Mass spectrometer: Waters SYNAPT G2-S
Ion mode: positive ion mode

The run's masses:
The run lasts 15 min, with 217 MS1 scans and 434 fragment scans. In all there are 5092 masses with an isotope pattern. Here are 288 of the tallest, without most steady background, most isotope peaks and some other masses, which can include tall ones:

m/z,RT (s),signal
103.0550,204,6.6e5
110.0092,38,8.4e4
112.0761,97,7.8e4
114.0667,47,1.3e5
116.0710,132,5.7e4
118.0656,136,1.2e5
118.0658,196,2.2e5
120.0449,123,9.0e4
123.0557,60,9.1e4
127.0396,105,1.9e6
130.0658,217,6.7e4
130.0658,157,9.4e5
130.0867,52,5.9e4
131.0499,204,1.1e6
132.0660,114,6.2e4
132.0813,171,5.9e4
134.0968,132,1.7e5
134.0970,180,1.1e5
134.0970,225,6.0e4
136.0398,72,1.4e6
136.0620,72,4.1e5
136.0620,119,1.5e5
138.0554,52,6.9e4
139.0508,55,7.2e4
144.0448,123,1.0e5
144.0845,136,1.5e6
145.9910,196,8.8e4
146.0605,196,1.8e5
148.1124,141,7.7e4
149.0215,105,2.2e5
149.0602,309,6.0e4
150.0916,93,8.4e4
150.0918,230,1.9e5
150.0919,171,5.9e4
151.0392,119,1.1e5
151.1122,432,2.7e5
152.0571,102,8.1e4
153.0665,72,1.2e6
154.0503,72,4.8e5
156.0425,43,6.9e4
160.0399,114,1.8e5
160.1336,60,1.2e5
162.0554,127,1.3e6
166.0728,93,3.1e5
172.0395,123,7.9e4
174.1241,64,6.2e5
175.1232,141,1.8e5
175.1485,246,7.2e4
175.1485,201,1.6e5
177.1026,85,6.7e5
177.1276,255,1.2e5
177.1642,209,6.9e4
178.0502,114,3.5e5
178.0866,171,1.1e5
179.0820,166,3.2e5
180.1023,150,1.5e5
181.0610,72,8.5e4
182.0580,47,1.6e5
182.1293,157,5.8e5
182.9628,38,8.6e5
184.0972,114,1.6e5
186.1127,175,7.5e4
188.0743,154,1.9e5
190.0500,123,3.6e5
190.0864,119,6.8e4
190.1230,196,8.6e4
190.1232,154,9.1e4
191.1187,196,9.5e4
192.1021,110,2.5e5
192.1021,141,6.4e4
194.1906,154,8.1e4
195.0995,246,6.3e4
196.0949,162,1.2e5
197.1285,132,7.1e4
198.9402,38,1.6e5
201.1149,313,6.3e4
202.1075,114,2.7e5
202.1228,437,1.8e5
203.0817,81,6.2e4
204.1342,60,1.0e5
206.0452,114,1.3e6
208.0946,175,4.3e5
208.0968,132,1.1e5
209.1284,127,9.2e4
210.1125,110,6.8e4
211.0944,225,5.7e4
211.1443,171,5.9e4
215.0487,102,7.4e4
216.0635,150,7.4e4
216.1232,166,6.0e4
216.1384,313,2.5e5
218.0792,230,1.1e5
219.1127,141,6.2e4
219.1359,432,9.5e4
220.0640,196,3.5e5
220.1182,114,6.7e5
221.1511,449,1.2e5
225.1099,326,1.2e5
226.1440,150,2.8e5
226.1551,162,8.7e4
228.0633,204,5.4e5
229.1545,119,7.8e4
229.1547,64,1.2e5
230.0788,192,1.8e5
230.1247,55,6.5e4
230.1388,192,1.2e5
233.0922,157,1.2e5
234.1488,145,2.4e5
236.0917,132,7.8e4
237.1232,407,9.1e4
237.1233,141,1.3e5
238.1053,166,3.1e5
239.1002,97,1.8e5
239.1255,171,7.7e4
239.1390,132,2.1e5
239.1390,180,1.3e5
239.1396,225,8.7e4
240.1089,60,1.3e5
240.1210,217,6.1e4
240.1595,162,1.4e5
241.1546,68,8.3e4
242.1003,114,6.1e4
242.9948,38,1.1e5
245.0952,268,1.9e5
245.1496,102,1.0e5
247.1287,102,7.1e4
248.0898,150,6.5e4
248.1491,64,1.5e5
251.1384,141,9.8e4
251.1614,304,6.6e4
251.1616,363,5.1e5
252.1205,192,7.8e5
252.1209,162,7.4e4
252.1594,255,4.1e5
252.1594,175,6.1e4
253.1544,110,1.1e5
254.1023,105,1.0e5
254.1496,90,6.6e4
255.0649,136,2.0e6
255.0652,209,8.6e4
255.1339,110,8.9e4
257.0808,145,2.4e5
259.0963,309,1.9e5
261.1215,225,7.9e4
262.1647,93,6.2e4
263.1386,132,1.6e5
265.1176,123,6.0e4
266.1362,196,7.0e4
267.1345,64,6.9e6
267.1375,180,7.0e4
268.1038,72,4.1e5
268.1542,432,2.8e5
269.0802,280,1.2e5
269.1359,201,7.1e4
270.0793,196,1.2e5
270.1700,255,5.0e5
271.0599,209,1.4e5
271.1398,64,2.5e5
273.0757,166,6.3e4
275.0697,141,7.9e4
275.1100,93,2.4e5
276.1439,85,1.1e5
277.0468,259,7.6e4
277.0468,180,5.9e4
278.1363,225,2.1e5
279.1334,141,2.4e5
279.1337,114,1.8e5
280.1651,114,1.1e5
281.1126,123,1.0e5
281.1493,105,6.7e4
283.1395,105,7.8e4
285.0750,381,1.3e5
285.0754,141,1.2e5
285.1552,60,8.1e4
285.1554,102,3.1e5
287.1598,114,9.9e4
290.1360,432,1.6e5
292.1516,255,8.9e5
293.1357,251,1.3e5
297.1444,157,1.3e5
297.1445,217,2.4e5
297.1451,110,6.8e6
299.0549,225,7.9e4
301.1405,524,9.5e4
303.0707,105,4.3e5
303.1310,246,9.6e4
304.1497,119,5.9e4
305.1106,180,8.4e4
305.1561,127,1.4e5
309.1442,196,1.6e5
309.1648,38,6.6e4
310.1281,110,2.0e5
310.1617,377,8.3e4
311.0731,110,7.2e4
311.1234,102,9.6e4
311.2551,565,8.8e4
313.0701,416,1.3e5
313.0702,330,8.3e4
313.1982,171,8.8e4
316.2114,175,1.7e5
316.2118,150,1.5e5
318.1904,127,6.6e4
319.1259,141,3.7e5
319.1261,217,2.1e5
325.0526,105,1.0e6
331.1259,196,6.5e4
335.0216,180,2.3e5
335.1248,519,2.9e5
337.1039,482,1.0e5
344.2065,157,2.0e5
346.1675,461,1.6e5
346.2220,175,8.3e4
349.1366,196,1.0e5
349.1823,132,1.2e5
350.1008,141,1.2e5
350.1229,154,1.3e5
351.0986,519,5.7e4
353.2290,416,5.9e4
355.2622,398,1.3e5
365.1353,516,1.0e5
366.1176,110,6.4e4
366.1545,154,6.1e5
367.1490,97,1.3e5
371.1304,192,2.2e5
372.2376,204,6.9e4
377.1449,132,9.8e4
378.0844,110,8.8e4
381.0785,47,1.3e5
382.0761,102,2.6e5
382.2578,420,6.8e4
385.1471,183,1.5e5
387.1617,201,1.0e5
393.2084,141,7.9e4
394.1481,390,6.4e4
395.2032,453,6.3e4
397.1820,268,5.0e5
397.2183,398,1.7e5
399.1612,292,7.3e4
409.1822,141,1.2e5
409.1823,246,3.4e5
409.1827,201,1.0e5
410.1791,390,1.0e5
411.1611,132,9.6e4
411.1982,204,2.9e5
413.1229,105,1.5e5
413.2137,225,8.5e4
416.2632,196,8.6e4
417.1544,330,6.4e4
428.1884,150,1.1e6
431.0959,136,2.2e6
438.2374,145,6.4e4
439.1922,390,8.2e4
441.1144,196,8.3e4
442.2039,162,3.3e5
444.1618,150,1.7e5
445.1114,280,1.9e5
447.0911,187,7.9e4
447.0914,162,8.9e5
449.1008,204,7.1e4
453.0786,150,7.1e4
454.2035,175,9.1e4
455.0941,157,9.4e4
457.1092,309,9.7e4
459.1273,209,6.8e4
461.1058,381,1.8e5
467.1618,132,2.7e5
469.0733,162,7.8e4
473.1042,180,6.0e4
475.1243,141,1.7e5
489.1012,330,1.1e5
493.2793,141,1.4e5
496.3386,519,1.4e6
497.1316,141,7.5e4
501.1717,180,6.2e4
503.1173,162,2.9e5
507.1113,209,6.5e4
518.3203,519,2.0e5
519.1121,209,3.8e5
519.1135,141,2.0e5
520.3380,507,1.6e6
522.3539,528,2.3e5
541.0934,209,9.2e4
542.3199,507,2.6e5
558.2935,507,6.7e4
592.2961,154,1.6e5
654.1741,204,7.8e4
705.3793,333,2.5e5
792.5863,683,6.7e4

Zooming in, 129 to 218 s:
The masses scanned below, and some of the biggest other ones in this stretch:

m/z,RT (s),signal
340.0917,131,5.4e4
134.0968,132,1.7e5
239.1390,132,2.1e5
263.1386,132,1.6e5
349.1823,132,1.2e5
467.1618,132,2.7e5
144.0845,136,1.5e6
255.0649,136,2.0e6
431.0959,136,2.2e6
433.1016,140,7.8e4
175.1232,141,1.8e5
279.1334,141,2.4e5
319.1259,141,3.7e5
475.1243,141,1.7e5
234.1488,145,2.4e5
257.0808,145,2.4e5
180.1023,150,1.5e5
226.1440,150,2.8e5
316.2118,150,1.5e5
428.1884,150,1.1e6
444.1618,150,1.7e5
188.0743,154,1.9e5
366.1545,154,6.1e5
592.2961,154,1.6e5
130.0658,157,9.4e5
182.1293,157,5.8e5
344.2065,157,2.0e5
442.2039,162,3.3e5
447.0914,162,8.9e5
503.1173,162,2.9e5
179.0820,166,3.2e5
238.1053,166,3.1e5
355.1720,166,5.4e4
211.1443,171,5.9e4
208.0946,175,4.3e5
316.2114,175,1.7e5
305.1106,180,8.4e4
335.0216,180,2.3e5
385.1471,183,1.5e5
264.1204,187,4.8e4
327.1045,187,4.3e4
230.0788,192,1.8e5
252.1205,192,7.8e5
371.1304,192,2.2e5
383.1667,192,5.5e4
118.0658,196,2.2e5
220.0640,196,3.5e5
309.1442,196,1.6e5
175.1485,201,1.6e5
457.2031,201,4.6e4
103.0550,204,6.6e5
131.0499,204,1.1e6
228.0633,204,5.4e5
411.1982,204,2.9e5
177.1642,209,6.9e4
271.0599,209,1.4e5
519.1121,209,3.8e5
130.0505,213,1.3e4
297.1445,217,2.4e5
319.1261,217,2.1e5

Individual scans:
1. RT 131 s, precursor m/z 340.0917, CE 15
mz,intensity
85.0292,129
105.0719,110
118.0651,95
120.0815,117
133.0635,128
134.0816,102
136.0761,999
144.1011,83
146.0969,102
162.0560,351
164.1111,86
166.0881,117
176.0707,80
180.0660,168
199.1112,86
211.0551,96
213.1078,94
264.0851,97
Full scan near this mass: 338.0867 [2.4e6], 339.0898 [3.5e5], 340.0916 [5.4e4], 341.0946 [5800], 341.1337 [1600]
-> No confident match or formula.

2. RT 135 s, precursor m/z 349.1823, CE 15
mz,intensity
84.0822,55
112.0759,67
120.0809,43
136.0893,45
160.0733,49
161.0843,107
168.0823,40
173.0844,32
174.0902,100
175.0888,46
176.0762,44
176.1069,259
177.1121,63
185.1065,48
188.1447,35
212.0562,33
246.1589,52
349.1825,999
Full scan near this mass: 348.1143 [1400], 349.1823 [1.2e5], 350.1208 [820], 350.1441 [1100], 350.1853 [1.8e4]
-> No annotation.

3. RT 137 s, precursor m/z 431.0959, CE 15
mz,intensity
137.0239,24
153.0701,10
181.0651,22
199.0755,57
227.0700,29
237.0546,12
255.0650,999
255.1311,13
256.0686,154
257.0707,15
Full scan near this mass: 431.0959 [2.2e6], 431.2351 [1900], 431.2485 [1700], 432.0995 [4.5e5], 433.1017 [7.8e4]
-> C21H19O10+; most likely C21H18O10 as [M+H]+. No structure assigned. Estimated probability 0.84.
Candidates for C21H18O10 [M+H]+, with the chance of each: daidzein-7-o-glucuronide, O=C(O)C1OC(Oc2ccc3c(=O)c(-c4ccc(O)cc4)coc3c2)C(O)C(O)C1O: 0.49 | Daidzein 4'-O-glucuronide, O=C(O)C1OC(Oc2ccc(-c3coc4cc(O)ccc4c3=O)cc2)C(O)C(O)C1O: 0.06 | not listed: 0.45
Fragment ions: 255.0650 C15H11O4+ (C6H8O6 lost) | 199.0755 C13H11O2+

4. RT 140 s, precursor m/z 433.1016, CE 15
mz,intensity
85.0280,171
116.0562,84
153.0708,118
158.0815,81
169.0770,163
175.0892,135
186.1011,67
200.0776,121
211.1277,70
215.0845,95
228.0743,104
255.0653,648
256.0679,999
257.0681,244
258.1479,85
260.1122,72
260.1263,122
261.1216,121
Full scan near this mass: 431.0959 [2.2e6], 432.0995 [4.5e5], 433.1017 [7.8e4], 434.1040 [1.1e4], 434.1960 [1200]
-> Not annotated.

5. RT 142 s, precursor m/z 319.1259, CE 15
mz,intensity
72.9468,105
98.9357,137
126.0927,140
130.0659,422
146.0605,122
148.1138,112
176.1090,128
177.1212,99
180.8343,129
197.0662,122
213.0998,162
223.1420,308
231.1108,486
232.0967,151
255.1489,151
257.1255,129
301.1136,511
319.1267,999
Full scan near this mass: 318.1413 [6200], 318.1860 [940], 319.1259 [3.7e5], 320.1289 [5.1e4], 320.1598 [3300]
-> No confident match or formula.

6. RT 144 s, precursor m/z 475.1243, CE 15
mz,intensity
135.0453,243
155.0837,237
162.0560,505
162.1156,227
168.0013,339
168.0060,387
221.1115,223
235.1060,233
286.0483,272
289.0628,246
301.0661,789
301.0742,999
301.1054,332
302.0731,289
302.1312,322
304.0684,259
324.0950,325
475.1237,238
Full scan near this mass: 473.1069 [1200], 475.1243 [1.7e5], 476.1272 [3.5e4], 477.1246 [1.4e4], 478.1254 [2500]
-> Not annotated.

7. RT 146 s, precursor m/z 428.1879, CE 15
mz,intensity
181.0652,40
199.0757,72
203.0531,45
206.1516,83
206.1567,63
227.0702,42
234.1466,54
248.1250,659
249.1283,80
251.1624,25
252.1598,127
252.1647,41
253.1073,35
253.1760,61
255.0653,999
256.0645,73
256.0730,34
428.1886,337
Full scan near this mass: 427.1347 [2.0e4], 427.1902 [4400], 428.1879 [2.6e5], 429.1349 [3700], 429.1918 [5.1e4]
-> Composition C18H31NNaO9+; not identified further. This scan alone may not settle the call.

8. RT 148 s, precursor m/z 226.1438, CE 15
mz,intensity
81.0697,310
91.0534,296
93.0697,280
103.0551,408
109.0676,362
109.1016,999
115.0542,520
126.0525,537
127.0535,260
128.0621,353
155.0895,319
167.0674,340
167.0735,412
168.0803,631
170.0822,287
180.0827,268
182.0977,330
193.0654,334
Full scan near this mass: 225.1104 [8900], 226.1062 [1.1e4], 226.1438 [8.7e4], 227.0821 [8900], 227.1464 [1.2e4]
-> Best ion formula, uncertain: C12H20NO3+. Much of the strong signal is not assigned to this ion.

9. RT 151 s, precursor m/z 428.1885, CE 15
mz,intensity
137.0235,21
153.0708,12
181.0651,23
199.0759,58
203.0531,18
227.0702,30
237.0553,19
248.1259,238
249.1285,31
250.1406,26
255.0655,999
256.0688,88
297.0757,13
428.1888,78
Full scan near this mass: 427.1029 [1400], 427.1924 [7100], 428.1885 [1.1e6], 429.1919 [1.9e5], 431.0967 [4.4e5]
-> Composition C18H31NNaO9+; not identified further. This scan alone may not settle the call. Much of the strong signal is not assigned to this ion.

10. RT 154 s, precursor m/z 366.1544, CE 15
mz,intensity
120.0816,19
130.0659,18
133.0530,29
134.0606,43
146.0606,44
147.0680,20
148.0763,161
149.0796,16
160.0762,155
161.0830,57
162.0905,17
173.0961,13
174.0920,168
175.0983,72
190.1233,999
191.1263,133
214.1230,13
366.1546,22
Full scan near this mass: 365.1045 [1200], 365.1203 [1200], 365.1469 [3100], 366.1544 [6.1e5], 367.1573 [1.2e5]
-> Best ion formula, uncertain: C18H24NO7+. Estimated probability 0.71.
Candidates for C18H23NO7 [M+H]+, with the chance of each: CC(C)CC1=CC2C(OC(=O)C3OC(O)(CO)C(O)C3O)=CN=C2C=C1: 0.11 | not listed: 0.89
Fragment ions: 366.1546 C18H24NO7+ (precursor) | 190.1233 C12H16NO+ (C6H8O6 lost) | 174.0920 C11H12NO+ (C7H12O6 lost) | 160.0762 C10H10NO+ | 148.0763 C9H10NO+ | 146.0606 C9H8NO+ | 134.0606 C8H8NO+

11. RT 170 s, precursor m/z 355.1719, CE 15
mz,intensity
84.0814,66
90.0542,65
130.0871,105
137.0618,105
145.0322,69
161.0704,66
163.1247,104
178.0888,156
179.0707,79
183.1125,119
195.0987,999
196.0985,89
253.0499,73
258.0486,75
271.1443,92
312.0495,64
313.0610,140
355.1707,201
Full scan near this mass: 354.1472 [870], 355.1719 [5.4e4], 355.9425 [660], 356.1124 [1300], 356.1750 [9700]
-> Unassigned.

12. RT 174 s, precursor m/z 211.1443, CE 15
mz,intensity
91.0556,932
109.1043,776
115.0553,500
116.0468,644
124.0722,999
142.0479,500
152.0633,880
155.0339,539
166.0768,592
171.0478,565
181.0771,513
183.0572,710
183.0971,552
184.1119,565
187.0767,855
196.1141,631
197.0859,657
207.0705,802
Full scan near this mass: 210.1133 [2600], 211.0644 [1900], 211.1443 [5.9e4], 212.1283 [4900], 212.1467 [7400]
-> Not annotated.

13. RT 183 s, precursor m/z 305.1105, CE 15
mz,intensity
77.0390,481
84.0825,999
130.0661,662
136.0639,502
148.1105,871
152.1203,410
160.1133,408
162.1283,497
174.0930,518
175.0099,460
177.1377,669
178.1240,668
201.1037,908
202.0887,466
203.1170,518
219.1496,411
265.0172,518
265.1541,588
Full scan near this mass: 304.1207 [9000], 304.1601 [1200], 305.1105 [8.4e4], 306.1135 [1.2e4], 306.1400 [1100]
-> No confident match or formula.

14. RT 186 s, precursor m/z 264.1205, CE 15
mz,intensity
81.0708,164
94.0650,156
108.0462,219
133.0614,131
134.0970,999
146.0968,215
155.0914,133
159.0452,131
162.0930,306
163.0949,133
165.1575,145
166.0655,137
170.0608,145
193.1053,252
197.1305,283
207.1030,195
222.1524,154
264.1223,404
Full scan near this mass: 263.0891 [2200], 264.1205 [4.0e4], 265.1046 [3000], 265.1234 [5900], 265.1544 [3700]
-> Tentative formulas, best first: C12H19NNaO4+, score 0.09.

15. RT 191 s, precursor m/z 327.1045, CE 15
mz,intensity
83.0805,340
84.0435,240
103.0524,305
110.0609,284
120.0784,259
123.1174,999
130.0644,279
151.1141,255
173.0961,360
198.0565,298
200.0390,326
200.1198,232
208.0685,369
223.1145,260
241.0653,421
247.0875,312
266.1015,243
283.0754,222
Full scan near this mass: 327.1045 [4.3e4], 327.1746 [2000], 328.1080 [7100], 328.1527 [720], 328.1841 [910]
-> No confident match or formula.

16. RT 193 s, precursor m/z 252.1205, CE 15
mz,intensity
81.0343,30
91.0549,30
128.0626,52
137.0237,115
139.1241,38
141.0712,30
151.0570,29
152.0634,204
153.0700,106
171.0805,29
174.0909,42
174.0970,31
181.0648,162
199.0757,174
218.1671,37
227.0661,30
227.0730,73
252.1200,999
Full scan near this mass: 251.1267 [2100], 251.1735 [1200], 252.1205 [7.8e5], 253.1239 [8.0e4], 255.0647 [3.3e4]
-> No confident match or formula.

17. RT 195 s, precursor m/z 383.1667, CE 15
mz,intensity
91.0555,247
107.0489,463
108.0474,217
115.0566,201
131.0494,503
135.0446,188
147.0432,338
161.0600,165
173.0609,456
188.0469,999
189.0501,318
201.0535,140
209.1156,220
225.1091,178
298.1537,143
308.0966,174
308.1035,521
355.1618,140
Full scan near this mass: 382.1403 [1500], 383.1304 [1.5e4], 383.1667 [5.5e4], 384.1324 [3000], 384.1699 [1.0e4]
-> No annotation.

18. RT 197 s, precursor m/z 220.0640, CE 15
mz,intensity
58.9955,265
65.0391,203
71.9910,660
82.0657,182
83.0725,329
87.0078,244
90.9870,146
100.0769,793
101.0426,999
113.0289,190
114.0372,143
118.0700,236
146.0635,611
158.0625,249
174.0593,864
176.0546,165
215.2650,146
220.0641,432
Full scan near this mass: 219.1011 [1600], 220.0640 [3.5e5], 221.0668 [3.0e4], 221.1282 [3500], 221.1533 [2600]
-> Best ion formula, uncertain: C8H14NO4S+. Estimated probability 0.51.
Fragment ions: 220.0641 C8H14NO4S+ (precursor) | 174.0593 C7H12NO2S+ (CH2O2 lost) | 146.0635 C6H12NOS+ (C2H2O3 lost) | 118.0700 C5H12NS+ (C3H2O4 lost) | 114.0372 C5H8NS+ (C3H6O4 lost) | 101.0426 C5H9S+ (C3H5NO4 lost) | 100.0769 C5H10NO+ (C3H4O3S lost) | 87.0078 C3H3O3+ (C5H11NOS lost) | 82.0657 C5H8N+ (C3H6O4S lost) | 71.9910 C2H2NS+ (C6H12O4 lost) | 65.0391 C5H5+ (C3H9NO4S lost) | 58.9955 C2H3S+ (C6H11NO4 lost)

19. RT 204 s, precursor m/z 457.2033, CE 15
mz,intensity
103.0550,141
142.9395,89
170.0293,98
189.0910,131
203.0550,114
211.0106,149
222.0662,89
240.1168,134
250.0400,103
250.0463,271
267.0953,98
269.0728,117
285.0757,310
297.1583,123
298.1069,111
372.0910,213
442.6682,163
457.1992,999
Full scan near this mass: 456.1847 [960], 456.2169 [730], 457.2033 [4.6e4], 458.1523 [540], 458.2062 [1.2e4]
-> No confident match or formula.

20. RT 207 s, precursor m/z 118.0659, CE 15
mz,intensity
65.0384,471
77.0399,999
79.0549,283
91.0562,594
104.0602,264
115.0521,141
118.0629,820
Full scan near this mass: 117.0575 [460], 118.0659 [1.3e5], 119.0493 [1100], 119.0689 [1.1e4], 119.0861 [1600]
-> Mass differences fit HCN to 91.0562.

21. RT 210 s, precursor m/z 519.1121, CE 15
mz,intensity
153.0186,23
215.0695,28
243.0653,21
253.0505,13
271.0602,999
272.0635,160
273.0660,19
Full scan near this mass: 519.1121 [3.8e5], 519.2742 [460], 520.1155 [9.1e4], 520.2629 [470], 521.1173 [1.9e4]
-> Likely O=C(O)CC(=O)OCC1OC(Oc2cc(O)c3c(=O)cc(-c4ccc(O)cc4)oc3c2)C(O)C(O)C1O or a close isomer (C24H22O13, [M+H]+). Estimated probability 0.84.
Fragment ions: 271.0602 C15H11O5+

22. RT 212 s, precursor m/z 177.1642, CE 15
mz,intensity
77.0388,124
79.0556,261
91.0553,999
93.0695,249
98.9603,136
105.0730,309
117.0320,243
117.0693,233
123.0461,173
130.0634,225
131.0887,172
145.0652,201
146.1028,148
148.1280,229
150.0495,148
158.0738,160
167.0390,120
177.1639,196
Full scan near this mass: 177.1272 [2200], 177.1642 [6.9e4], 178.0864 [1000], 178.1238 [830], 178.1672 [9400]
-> Composition C13H21+; not identified further. This scan alone may not settle the call. Much of the strong signal is not assigned to this ion.

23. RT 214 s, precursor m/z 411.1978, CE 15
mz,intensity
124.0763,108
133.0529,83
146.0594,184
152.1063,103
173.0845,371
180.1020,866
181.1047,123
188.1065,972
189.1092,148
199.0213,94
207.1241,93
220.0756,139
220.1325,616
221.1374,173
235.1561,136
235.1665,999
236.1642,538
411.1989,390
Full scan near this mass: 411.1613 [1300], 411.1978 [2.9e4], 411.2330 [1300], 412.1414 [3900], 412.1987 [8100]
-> C19H32NaO8+; most likely C19H32O8 as [M+Na]+. No structure assigned. This scan alone may not settle the call. Estimated probability 0.90.
Fragment ions: 411.1989 C19H32NaO8+ (precursor) | 235.1665 C13H24NaO2+ (C6H8O6 lost) | 235.1561 C11H23O5+ (C8H9NaO3 lost) | 207.1241 C9H19O5+ | 199.0213 C6H8NaO6+

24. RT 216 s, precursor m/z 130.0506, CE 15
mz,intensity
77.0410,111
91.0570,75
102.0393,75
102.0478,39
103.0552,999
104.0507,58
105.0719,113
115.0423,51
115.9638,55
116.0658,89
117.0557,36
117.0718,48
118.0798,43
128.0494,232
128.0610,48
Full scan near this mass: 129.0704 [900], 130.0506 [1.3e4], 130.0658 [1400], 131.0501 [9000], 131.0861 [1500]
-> No annotation.

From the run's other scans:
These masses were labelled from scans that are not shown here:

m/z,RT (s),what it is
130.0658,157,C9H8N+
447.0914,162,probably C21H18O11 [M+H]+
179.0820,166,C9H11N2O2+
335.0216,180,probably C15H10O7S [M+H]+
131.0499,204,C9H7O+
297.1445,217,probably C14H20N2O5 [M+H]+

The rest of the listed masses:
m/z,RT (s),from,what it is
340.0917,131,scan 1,not assigned
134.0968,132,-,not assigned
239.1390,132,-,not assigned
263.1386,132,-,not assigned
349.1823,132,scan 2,not assigned
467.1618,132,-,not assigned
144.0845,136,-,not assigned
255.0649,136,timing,probably an in-source fragment of the molecule that gives 431.0959 (C21H18O10)
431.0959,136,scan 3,probably C21H18O10 [M+H]+
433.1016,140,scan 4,not assigned
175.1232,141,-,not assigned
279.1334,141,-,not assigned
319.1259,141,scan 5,not assigned
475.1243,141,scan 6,not assigned
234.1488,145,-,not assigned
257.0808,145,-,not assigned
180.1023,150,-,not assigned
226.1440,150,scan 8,tentatively C12H20NO3+ (the spectrum may be mixed)
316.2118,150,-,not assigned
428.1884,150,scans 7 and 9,probably C18H31NNaO9+
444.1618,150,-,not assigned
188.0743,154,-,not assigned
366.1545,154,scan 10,tentatively C18H24NO7+
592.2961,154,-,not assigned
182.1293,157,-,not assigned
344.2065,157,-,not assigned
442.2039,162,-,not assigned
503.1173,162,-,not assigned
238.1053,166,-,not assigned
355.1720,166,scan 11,not assigned
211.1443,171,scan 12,not assigned
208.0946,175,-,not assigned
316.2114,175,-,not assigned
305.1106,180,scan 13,not assigned
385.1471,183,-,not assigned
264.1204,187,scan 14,not assigned
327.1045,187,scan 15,not assigned
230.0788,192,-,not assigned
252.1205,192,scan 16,not assigned
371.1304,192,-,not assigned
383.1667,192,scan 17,not assigned
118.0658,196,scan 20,not assigned
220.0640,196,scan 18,tentatively C8H14NO4S+
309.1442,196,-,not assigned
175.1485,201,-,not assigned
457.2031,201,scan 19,not assigned
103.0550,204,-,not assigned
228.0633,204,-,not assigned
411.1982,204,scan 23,probably C19H32O8 [M+Na]+
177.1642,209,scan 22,probably C13H21+ (the spectrum may be mixed)
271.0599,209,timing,probably an in-source fragment of the molecule that gives 519.1121 (C24H22O13)
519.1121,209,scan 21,"likely O=C(O)CC(=O)OCC1OC(Oc2cc(O)c3c(=O)cc(-c4ccc(O)cc4)oc3c2)C(O)C(O)C1O or an isomer, C24H22O13 [M+H]+"
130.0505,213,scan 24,not assigned
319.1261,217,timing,probably [M+Na]+ of the molecule that gives 297.1445 (C14H20N2O5)

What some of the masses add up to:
- At 136 s, 2 masses probably come from one molecule, C21H18O10: 431.0959 [M+H]+ and 255.0649 fragment.
- At 209 s, 2 masses probably come from one molecule, likely O=C(O)CC(=O)OCC1OC(Oc2cc(O)c3c(=O)cc(-c4ccc(O)cc4)oc3c2)C(O)C(O)C1O or an isomer (C24H22O13): 519.1121 [M+H]+ and 271.0599 fragment.
- At 217 s, 2 masses probably come from one molecule, C14H20N2O5: 297.1445 [M+H]+ and 319.1261 [M+Na]+.